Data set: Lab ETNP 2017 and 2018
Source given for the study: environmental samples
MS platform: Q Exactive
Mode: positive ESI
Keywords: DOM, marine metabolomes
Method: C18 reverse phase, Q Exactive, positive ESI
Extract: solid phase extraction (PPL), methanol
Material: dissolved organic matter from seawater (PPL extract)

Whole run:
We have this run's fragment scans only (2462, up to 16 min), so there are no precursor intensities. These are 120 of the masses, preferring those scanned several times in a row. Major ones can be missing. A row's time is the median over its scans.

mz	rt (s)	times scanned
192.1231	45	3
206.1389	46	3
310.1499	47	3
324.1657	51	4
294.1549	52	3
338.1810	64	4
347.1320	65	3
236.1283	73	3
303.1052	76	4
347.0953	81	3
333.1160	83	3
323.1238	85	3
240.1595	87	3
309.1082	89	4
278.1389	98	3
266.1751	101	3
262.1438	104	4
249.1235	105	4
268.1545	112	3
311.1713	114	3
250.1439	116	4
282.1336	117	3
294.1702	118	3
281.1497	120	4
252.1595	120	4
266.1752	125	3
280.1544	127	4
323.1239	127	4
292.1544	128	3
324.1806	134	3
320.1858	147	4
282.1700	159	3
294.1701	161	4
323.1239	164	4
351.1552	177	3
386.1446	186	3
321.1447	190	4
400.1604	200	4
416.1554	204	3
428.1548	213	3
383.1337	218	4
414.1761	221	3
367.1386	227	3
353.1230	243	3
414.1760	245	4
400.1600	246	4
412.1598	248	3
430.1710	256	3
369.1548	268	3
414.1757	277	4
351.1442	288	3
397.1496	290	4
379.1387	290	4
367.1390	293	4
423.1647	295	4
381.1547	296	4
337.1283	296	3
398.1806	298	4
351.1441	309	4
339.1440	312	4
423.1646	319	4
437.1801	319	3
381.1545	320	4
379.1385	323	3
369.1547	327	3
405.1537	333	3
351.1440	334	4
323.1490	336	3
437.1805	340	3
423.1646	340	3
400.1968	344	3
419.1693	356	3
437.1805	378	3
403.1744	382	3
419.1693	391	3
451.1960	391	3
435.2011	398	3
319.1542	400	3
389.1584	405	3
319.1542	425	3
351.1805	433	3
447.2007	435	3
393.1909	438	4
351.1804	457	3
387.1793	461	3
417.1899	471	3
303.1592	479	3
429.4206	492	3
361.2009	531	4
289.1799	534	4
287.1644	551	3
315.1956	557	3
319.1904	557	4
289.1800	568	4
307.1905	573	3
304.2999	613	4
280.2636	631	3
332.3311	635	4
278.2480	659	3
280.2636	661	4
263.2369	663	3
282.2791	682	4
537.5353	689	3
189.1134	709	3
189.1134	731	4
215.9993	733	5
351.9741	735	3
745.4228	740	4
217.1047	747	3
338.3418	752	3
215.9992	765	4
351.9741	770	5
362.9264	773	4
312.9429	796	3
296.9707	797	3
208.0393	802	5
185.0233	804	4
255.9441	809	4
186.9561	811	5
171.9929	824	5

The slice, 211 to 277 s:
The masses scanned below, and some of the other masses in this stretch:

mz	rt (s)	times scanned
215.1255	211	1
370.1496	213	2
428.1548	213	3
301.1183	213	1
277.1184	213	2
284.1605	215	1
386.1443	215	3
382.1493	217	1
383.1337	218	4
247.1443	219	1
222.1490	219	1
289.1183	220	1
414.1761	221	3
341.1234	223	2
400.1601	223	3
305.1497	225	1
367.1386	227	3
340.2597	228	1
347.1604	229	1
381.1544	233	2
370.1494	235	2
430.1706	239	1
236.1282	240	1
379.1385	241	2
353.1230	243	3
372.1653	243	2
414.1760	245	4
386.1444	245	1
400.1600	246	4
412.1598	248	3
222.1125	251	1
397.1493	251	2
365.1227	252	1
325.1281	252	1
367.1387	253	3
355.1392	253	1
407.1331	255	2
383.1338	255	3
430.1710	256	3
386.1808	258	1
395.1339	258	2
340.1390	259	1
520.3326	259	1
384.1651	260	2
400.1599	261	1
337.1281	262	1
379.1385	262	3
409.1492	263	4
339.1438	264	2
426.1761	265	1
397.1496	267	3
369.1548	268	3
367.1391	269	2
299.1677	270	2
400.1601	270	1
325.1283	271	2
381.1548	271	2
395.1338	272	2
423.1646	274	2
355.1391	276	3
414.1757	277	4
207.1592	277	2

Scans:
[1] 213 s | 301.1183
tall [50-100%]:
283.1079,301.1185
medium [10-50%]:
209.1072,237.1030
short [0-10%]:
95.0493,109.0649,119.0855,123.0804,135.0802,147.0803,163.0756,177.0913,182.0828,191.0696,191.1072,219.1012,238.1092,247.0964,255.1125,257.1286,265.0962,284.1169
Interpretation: The ion is C16H17N2O4+.
Fragment ions: 209.1072 C14H13N2+ (loss of C2H4O4); 237.1030 C15H13N2O+ (loss of CH2O2 + H2O); 255.1125 C15H15N2O2+ (loss of CH2O2); 257.1286 C15H17N2O2+ (loss of CO2); 283.1079 C16H15N2O3+ (loss of H2O); 301.1185 precursor

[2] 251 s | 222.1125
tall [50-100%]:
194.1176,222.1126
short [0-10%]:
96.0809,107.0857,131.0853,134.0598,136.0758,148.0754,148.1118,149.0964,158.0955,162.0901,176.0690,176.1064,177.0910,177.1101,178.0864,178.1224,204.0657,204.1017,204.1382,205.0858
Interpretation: The ion is C12H16NO3+.
Fragment ions: 148.0754 C9H10NO+ (loss of C3H6O2); 148.1118 C10H14N+ (loss of C2H2O3); 149.0964 C10H13O+ (loss of C2H3NO2); 176.1064 C11H14NO+ (loss of CH2O2); 177.0910 C11H13O2+ (loss of CH3NO); 178.1224 C11H16NO+ (loss of CO2); 194.1176 C11H16NO2+ (loss of CO); 204.1017 C12H14NO2+ (loss of H2O); 205.0858 C12H13O3+ (loss of NH3); 222.1126 precursor

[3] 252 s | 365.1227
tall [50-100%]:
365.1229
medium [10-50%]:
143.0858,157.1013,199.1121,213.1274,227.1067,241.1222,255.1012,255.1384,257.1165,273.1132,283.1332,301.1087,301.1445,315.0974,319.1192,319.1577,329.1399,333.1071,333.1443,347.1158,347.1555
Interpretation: Tentative composition C18H21O8+.
Fragment ions: 143.0858 C11H11+; 157.1013 C12H13+; 199.1121 C14H15O+; 213.1274 C15H17O+; 227.1067 C15H15O2+; 241.1222 C16H17O2+; 255.1012 C16H15O3+; 257.1165 C16H17O3+; 273.1132 C16H17O4+ (loss of C2H4O4); 365.1229 precursor

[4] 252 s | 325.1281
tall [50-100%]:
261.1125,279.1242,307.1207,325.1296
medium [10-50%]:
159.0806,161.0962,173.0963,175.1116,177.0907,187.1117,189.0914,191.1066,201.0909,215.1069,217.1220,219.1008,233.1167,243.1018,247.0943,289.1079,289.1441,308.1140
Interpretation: Likely formula C16H20O7 ([M+H]+, ion C16H21O7+).
Fragment ions: 159.0806 C11H11O+; 161.0962 C11H13O+; 173.0963 C12H13O+; 175.1116 C12H15O+; 177.0907 C11H13O2+; 187.1117 C13H15O+; 189.0914 C12H13O2+; 191.1066 C12H15O2+; 201.0909 C13H13O2+; 215.1069 C14H15O2+; 217.1220 C14H17O2+; 219.1008 C13H15O3+; 233.1167 C14H17O3+ (loss of C2H4O4); 243.1018 C15H15O3+; 261.1125 C15H17O4+ (loss of CH2O2 + H2O); 289.1079 C16H17O5+ (loss of 2 H2O); 325.1296 precursor

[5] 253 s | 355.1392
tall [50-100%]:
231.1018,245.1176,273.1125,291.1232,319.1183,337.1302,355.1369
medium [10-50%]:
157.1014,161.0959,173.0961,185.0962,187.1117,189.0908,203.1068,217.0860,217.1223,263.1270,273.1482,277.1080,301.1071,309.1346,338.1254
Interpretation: Likely formula C17H22O8 ([M+H]+, ion C17H23O8+).
Fragment ions: 157.1014 C12H13+; 161.0959 C11H13O+; 173.0961 C12H13O+; 185.0962 C13H13O+; 187.1117 C13H15O+; 189.0908 C12H13O2+; 203.1068 C13H15O2+; 217.0860 C13H13O3+; 217.1223 C14H17O2+; 231.1018 C14H15O3+; 245.1176 C15H17O3+; 273.1125 C16H17O4+; 277.1080 C15H17O5+ (loss of C2H6O3); 291.1232 C16H19O5+ (loss of CH2O2 + H2O); 301.1071 C17H17O5+ (loss of 3 H2O); 319.1183 C17H19O6+ (loss of 2 H2O); 355.1369 precursor

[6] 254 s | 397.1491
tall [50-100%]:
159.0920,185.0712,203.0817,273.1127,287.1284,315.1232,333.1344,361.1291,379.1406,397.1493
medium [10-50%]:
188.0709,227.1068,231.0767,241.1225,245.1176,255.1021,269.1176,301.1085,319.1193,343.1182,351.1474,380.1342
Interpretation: Likely formula C19H24O9 ([M+H]+, ion C19H25O9+).
Fragment ions: 227.1068 C15H15O2+; 241.1225 C16H17O2+; 245.1176 C15H17O3+; 255.1021 C16H15O3+; 269.1176 C17H17O3+; 273.1127 C16H17O4+; 287.1284 C17H19O4+; 315.1232 C18H19O5+; 333.1344 C18H21O6+ (loss of CH2O2 + H2O); 343.1182 C19H19O6+ (loss of 3 H2O); 361.1291 C19H21O7+ (loss of 2 H2O); 397.1493 precursor

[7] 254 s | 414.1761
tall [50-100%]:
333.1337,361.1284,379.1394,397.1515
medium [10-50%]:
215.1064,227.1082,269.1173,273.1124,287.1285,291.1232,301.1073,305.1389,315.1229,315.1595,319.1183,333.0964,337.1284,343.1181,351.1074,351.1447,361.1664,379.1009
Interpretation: Likely formula C19H24O9 ([M+NH4]+, ion C19H28NO9+).
Fragment ions: 215.1064 C14H15O2+; 269.1173 C17H17O3+; 273.1124 C16H17O4+; 287.1285 C17H19O4+; 291.1232 C16H19O5+; 301.1073 C17H17O5+; 305.1389 C17H21O5+; 315.1229 C18H19O5+; 319.1183 C17H19O6+; 333.0964 C17H17O7+; 333.1337 C18H21O6+; 337.1284 C17H21O7+ (loss of C2H7NO2); 343.1181 C19H19O6+; 351.1074 C17H19O8+; 351.1447 C18H23O7+ (loss of CH5NO2); 361.1284 C19H21O7+ (loss of 2 H2O + NH3); 379.1394 C19H23O8+ (loss of H2O + NH3)

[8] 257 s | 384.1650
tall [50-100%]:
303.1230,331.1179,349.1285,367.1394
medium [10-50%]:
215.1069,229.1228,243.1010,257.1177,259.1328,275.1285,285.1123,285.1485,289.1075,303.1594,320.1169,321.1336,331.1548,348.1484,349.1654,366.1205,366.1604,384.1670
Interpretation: Likely formula C18H22O8 ([M+NH4]+, ion C18H26NO8+).
Fragment ions: 215.1069 C14H15O2+; 229.1228 C15H17O2+; 243.1010 C15H15O3+; 257.1177 C16H17O3+; 259.1328 C16H19O3+; 275.1285 C16H19O4+; 285.1123 C17H17O4+; 289.1075 C16H17O5+; 303.1230 C17H19O5+; 321.1336 C17H21O6+ (loss of CH5NO2); 331.1179 C18H19O6+ (loss of 2 H2O + NH3); 349.1285 C18H21O7+ (loss of H2O + NH3); 367.1394 C18H23O8+ (loss of NH3); 384.1670 precursor

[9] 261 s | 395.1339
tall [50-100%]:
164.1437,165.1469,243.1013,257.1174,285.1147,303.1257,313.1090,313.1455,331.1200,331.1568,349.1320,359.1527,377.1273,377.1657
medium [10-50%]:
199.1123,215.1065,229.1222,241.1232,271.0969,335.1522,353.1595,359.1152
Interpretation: The ion is C19H23O9+. This scan alone may not settle the call.

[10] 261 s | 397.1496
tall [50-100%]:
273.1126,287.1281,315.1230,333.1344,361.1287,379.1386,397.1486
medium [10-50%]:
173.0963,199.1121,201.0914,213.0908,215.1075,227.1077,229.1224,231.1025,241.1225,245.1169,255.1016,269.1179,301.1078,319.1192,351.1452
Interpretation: Likely formula C19H24O9 ([M+H]+, ion C19H25O9+).
Fragment ions: 173.0963 C12H13O+; 199.1121 C14H15O+; 201.0914 C13H13O2+; 213.0908 C14H13O2+; 215.1075 C14H15O2+; 227.1077 C15H15O2+; 229.1224 C15H17O2+; 231.1025 C14H15O3+; 241.1225 C16H17O2+; 245.1169 C15H17O3+; 255.1016 C16H15O3+; 269.1179 C17H17O3+; 273.1126 C16H17O4+; 287.1281 C17H19O4+; 301.1078 C17H17O5+; 315.1230 C18H19O5+; 333.1344 C18H21O6+ (loss of CH2O2 + H2O); 351.1452 C18H23O7+ (loss of CH2O2); 361.1287 C19H21O7+ (loss of 2 H2O); 379.1386 C19H23O8+ (loss of H2O); 397.1486 precursor

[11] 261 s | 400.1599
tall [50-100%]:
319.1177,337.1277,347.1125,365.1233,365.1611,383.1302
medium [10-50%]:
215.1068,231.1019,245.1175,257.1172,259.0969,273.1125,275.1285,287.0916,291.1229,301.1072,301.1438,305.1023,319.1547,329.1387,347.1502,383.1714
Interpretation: Likely formula C18H22O9 ([M+NH4]+, ion C18H26NO9+).
Fragment ions: 215.1068 C14H15O2+; 231.1019 C14H15O3+; 245.1175 C15H17O3+; 257.1172 C16H17O3+; 259.0969 C15H15O4+; 273.1125 C16H17O4+; 275.1285 C16H19O4+; 287.0916 C16H15O5+; 291.1229 C16H19O5+; 301.1072 C17H17O5+; 305.1023 C16H17O6+; 319.1177 C17H19O6+; 337.1277 C17H21O7+ (loss of CH5NO2); 347.1125 C18H19O7+ (loss of 2 H2O + NH3); 365.1233 C18H21O8+ (loss of H2O + NH3)

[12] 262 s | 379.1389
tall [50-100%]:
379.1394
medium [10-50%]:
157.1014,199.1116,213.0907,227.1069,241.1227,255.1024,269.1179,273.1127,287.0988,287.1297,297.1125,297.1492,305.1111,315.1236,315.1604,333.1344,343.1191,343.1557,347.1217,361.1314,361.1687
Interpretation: Elutes with scan 10, and together they fit one molecule, C19H24O9, as [M+H]+ there and [M+H-H2O]+ here. That would make the ion C19H23O8+.
Fragment ions: 157.1014 C12H13+; 199.1116 C14H15O+; 213.0907 C14H13O2+; 227.1069 C15H15O2+; 241.1227 C16H17O2+; 255.1024 C16H15O3+; 269.1179 C17H17O3+; 273.1127 C16H17O4+; 297.1125 C18H17O4+; 315.1236 C18H19O5+ (loss of CH2O2 + H2O); 333.1344 C18H21O6+ (loss of CH2O2); 379.1394 precursor

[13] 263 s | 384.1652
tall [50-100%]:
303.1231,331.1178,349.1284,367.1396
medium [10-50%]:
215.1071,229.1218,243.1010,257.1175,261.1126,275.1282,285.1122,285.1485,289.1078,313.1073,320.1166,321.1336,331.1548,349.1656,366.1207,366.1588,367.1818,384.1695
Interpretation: Likely formula C18H22O8 ([M+NH4]+, ion C18H26NO8+).
Fragment ions: 215.1071 C14H15O2+; 229.1218 C15H17O2+; 243.1010 C15H15O3+; 257.1175 C16H17O3+; 261.1126 C15H17O4+; 275.1282 C16H19O4+; 285.1122 C17H17O4+; 289.1078 C16H17O5+; 303.1231 C17H19O5+; 313.1073 C18H17O5+; 321.1336 C17H21O6+ (loss of CH5NO2); 331.1178 C18H19O6+ (loss of 2 H2O + NH3); 349.1284 C18H21O7+ (loss of H2O + NH3); 367.1396 C18H23O8+ (loss of NH3); 384.1695 precursor

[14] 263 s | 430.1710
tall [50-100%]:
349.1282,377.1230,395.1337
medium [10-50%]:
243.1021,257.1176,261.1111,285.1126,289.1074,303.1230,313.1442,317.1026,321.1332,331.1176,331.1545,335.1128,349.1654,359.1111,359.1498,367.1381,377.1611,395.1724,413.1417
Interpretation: Likely formula C19H24O10 ([M+NH4]+, ion C19H28NO10+).
Fragment ions: 257.1176 C16H17O3+; 285.1126 C17H17O4+; 289.1074 C16H17O5+; 303.1230 C17H19O5+; 317.1026 C17H17O6+; 321.1332 C17H21O6+; 331.1176 C18H19O6+; 335.1128 C17H19O7+; 349.1282 C18H21O7+; 367.1381 C18H23O8+ (loss of CH5NO2); 377.1230 C19H21O8+ (loss of 2 H2O + NH3); 395.1337 C19H23O9+ (loss of H2O + NH3)

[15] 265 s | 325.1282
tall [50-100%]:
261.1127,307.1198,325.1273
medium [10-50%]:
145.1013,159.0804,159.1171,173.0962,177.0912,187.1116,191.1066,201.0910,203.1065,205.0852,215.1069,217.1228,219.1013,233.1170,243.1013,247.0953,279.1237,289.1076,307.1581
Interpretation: Likely formula C16H20O7 ([M+H]+, ion C16H21O7+).
Fragment ions: 145.1013 C11H13+; 159.0804 C11H11O+; 159.1171 C12H15+; 173.0962 C12H13O+; 177.0912 C11H13O2+; 187.1116 C13H15O+; 191.1066 C12H15O2+; 201.0910 C13H13O2+; 203.1065 C13H15O2+; 205.0852 C12H13O3+; 215.1069 C14H15O2+; 217.1228 C14H17O2+; 219.1013 C13H15O3+; 233.1170 C14H17O3+ (loss of C2H4O4); 243.1013 C15H15O3+; 261.1127 C15H17O4+ (loss of CH2O2 + H2O); 279.1237 C15H19O5+ (loss of CH2O2); 289.1076 C16H17O5+ (loss of 2 H2O); 325.1273 precursor

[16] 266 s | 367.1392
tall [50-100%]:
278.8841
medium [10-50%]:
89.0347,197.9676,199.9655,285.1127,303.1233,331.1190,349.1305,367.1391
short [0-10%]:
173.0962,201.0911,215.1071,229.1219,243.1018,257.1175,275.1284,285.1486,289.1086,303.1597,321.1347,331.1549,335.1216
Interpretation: Likely formula C18H22O8 ([M+H]+, ion C18H23O8+). Much of the strong signal is not assigned to this ion.

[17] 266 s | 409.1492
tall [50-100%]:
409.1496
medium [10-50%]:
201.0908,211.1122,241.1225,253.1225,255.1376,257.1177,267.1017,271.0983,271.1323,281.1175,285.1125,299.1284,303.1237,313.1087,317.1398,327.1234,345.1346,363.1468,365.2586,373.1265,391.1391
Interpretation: The ion is C20H25O9+.
Fragment ions: 201.0908 C13H13O2+; 211.1122 C15H15O+; 241.1225 C16H17O2+; 253.1225 C17H17O2+; 255.1376 C17H19O2+; 257.1177 C16H17O3+; 267.1017 C17H15O3+; 271.1323 C17H19O3+; 281.1175 C18H17O3+; 285.1125 C17H17O4+; 299.1284 C18H19O4+; 303.1237 C17H19O5+; 327.1234 C19H19O5+; 345.1346 C19H21O6+ (loss of CH2O2 + H2O); 391.1391 C20H23O8+ (loss of H2O); 409.1496 precursor

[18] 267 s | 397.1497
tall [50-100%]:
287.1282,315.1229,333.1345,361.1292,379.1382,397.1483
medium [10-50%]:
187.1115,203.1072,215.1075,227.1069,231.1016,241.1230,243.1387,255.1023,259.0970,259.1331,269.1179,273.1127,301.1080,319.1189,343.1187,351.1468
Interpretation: The ion is C19H25O9+.
Fragment ions: 187.1115 C13H15O+; 203.1072 C13H15O2+; 215.1075 C14H15O2+; 227.1069 C15H15O2+; 231.1016 C14H15O3+; 241.1230 C16H17O2+; 243.1387 C16H19O2+; 255.1023 C16H15O3+; 259.0970 C15H15O4+; 259.1331 C16H19O3+; 269.1179 C17H17O3+; 273.1127 C16H17O4+; 287.1282 C17H19O4+; 301.1080 C17H17O5+; 315.1229 C18H19O5+; 333.1345 C18H21O6+ (loss of CH2O2 + H2O); 343.1187 C19H19O6+ (loss of 3 H2O); 361.1292 C19H21O7+ (loss of 2 H2O); 379.1382 C19H23O8+ (loss of H2O); 397.1483 precursor

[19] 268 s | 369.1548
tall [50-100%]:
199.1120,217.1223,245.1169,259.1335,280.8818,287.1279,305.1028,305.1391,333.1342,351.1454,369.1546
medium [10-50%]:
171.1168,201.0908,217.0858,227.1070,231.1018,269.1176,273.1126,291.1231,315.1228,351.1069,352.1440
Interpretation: Likely formula C18H24O8 ([M+H]+, ion C18H25O8+).
Fragment ions: 171.1168 C13H15+; 199.1120 C14H15O+; 201.0908 C13H13O2+; 217.0858 C13H13O3+; 217.1223 C14H17O2+; 227.1070 C15H15O2+; 231.1018 C14H15O3+; 245.1169 C15H17O3+; 259.1335 C16H19O3+; 269.1176 C17H17O3+; 273.1126 C16H17O4+; 287.1279 C17H19O4+; 291.1231 C16H19O5+ (loss of C2H6O3); 305.1028 C16H17O6+; 305.1391 C17H21O5+ (loss of CH2O2 + H2O); 315.1228 C18H19O5+ (loss of 3 H2O); 333.1342 C18H21O6+ (loss of 2 H2O); 369.1546 precursor

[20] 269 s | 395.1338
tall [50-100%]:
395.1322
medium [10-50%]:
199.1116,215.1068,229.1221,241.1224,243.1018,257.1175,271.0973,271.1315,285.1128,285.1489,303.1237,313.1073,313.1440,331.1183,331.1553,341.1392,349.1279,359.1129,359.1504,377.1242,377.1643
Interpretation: Likely formula C19H22O9 ([M+H]+, ion C19H23O9+).
Fragment ions: 199.1116 C14H15O+; 215.1068 C14H15O2+; 229.1221 C15H17O2+; 241.1224 C16H17O2+; 243.1018 C15H15O3+; 257.1175 C16H17O3+; 271.0973 C16H15O4+; 285.1128 C17H17O4+; 303.1237 C17H19O5+ (loss of C2H4O4); 313.1073 C18H17O5+; 331.1183 C18H19O6+ (loss of CH2O2 + H2O); 349.1279 C18H21O7+ (loss of CH2O2); 359.1129 C19H19O7+ (loss of 2 H2O); 377.1242 C19H21O8+ (loss of H2O); 395.1322 precursor

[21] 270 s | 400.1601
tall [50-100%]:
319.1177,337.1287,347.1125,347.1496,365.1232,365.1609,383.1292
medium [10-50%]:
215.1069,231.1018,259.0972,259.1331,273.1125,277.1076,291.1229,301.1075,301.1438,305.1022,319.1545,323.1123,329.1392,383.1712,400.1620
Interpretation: Likely formula C18H22O9 ([M+NH4]+, ion C18H26NO9+).
Fragment ions: 215.1069 C14H15O2+; 231.1018 C14H15O3+; 259.0972 C15H15O4+; 259.1331 C16H19O3+; 273.1125 C16H17O4+; 277.1076 C15H17O5+; 291.1229 C16H19O5+; 301.1075 C17H17O5+; 305.1022 C16H17O6+; 319.1177 C17H19O6+; 323.1123 C16H19O7+ (loss of C2H7NO2); 337.1287 C17H21O7+ (loss of CH5NO2); 347.1125 C18H19O7+ (loss of 2 H2O + NH3); 365.1232 C18H21O8+ (loss of H2O + NH3); 400.1620 precursor

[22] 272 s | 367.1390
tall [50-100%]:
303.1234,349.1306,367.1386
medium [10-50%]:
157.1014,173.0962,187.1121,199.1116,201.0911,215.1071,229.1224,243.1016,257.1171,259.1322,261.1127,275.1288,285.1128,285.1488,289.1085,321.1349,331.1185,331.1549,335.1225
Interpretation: Likely formula C18H22O8 ([M+H]+, ion C18H23O8+).
Fragment ions: 157.1014 C12H13+; 173.0962 C12H13O+; 187.1121 C13H15O+; 199.1116 C14H15O+; 201.0911 C13H13O2+; 215.1071 C14H15O2+; 229.1224 C15H17O2+; 243.1016 C15H15O3+; 257.1171 C16H17O3+; 259.1322 C16H19O3+; 261.1127 C15H17O4+; 275.1288 C16H19O4+ (loss of C2H4O4); 285.1128 C17H17O4+; 303.1234 C17H19O5+ (loss of CH2O2 + H2O); 331.1185 C18H19O6+ (loss of 2 H2O); 367.1386 precursor

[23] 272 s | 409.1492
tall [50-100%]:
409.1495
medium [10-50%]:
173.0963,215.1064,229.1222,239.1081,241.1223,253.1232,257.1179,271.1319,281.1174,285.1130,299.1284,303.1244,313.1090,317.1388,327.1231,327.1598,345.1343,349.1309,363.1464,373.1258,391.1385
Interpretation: Tentatively Eurycomanone, C=C1C(O)C2(O)OCC34C(CC5C(C)=CC(=O)C(O)C5(C)C23)OC(=O)C(O)C14O or a related isomer (C20H24O9, [M+H]+).
Structure candidates for C20H24O9 [M+H]+, most likely first: 0.19 Eurycomanone, C=C1C(O)C2(O)OCC34C(CC5C(C)=CC(=O)C(O)C5(C)C23)OC(=O)C(O)C14O; 0.09 CC1C(=O)OC2C(O)C34C5CC(C(C)(C)C)C36CC(=O)OC6OC4(C(=O)O5)C12O; 0.07 CC1=CC(=O)C(O)C2(C)C1CC1OC(=O)C(O)C3(O)C(C)C4(O)C(=O)OCC13C42; 0.65 other
Fragment ions: 173.0963 C12H13O+; 215.1064 C14H15O2+; 229.1222 C15H17O2+; 241.1223 C16H17O2+; 253.1232 C17H17O2+; 257.1179 C16H17O3+; 281.1174 C18H17O3+; 285.1130 C17H17O4+; 299.1284 C18H19O4+; 317.1388 C18H21O5+ (loss of C2H4O4); 327.1231 C19H19O5+; 345.1343 C19H21O6+ (loss of CH2O2 + H2O); 391.1385 C20H23O8+ (loss of H2O); 409.1495 precursor

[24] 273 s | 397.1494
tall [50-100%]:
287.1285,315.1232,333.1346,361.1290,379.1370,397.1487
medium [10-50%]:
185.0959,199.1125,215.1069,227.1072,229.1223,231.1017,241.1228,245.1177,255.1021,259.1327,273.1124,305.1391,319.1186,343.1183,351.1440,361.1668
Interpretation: Likely formula C19H24O9 ([M+H]+, ion C19H25O9+).
Fragment ions: 185.0959 C13H13O+; 199.1125 C14H15O+; 215.1069 C14H15O2+; 227.1072 C15H15O2+; 229.1223 C15H17O2+; 231.1017 C14H15O3+; 241.1228 C16H17O2+; 245.1177 C15H17O3+; 255.1021 C16H15O3+; 259.1327 C16H19O3+; 273.1124 C16H17O4+; 287.1285 C17H19O4+; 305.1391 C17H21O5+ (loss of C2H4O4); 315.1232 C18H19O5+; 319.1186 C17H19O6+ (loss of C2H6O3); 343.1183 C19H19O6+ (loss of 3 H2O); 351.1440 C18H23O7+ (loss of CH2O2); 361.1290 C19H21O7+ (loss of 2 H2O); 397.1487 precursor

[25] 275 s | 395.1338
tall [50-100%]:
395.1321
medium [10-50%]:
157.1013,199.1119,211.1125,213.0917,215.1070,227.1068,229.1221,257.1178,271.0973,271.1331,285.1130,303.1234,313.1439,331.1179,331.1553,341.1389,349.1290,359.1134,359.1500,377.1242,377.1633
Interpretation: Likely formula C19H22O9 ([M+H]+, ion C19H23O9+).
Fragment ions: 157.1013 C12H13+; 199.1119 C14H15O+; 211.1125 C15H15O+; 213.0917 C14H13O2+; 215.1070 C14H15O2+; 227.1068 C15H15O2+; 229.1221 C15H17O2+; 257.1178 C16H17O3+; 271.0973 C16H15O4+; 271.1331 C17H19O3+; 285.1130 C17H17O4+; 303.1234 C17H19O5+ (loss of C2H4O4); 331.1179 C18H19O6+ (loss of CH2O2 + H2O); 349.1290 C18H21O7+ (loss of CH2O2); 359.1134 C19H19O7+ (loss of 2 H2O); 377.1242 C19H21O8+ (loss of H2O); 395.1321 precursor

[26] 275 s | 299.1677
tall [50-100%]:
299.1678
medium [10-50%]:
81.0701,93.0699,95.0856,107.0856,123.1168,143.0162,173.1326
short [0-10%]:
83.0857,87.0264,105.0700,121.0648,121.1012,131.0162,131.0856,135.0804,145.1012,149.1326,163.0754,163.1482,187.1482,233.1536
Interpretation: Tentative composition C16H27O3S+.
Fragment ions: 81.0701 C6H9+; 83.0857 C6H11+; 87.0264 C4H7S+; 93.0699 C7H9+; 95.0856 C7H11+; 105.0700 C8H9+; 107.0856 C8H11+; 121.0648 C8H9O+; 121.1012 C9H13+; 123.1168 C9H15+; 131.0162 C5H7O2S+; 131.0856 C10H11+; 135.0804 C9H11O+; 143.0162 C6H7O2S+; 145.1012 C11H13+; 149.1326 C11H17+; 163.0754 C10H11O2+; 163.1482 C12H19+; 173.1326 C13H17+; 187.1482 C14H19+; 233.1536 C15H21O2+; 299.1678 precursor

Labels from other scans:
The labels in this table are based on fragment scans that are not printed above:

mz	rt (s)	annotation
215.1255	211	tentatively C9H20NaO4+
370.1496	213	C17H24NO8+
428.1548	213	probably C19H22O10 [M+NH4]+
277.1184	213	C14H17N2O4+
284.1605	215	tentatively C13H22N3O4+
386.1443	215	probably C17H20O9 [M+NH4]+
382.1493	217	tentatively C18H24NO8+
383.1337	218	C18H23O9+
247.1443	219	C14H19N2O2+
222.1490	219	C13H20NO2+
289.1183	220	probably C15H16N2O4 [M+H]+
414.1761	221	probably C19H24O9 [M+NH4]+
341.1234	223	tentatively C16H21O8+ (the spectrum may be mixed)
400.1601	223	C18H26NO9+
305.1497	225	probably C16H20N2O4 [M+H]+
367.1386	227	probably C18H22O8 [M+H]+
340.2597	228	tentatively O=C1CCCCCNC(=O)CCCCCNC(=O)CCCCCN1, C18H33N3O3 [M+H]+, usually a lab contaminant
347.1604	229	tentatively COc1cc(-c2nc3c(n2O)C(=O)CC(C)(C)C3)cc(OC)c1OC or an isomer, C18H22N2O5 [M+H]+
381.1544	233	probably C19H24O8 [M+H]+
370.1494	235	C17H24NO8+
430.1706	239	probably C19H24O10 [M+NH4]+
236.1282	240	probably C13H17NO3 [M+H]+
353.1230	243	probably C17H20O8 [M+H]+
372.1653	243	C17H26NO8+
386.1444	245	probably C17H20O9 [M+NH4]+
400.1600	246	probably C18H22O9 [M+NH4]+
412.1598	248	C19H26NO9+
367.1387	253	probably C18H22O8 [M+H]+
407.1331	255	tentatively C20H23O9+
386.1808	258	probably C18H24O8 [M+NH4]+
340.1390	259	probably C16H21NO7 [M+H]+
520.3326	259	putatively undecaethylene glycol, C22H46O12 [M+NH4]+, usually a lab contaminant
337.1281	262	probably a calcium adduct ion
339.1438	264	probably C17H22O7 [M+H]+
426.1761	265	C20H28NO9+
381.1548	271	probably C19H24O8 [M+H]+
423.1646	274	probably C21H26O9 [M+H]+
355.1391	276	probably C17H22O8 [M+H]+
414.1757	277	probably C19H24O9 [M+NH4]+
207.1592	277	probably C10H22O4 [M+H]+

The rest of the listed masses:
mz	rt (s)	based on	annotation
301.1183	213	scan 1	C16H17N2O4+
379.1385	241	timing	probably [M+H-H2O]+ of the molecule that gives 414.1760 (C19H24O9)
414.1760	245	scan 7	probably C19H24O9 [M+NH4]+
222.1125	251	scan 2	C12H16NO3+
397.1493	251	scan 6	probably C19H24O9 [M+H]+
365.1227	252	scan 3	tentatively C18H21O8+
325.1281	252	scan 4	probably C16H20O7 [M+H]+
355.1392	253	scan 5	probably C17H22O8 [M+H]+
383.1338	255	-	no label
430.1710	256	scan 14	probably C19H24O10 [M+NH4]+
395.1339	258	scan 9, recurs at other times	probably C19H23O9+ (perhaps background, or a peak's tail)
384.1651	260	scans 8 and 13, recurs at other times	probably C18H22O8 [M+NH4]+ (perhaps background, or a peak's tail)
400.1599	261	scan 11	probably C18H22O9 [M+NH4]+
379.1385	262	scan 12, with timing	probably [M+H-H2O]+ of the molecule that gives 397.1496 (C19H24O9)
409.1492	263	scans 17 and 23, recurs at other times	tentatively Eurycomanone or an isomer, C20H24O9 [M+H]+ (perhaps background, or a peak's tail)
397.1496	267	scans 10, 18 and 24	probably C19H24O9 [M+H]+
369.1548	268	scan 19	probably C18H24O8 [M+H]+
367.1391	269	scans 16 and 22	probably C18H22O8 [M+H]+ (the spectrum may be mixed)
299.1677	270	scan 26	tentatively C16H27O3S+
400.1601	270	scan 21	probably C18H22O9 [M+NH4]+
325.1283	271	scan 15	probably C16H20O7 [M+H]+
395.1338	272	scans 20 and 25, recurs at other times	probably C19H22O9 [M+H]+ (perhaps background, or a peak's tail)

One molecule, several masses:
- At 245 s, 2 masses probably come from one molecule, C19H24O9: 414.1760 [M+NH4]+ and 379.1385 [M+H-H2O]+.
- At 267 s, 2 masses probably come from one molecule, C19H24O9: 397.1496 [M+H]+ and 379.1385 [M+H-H2O]+.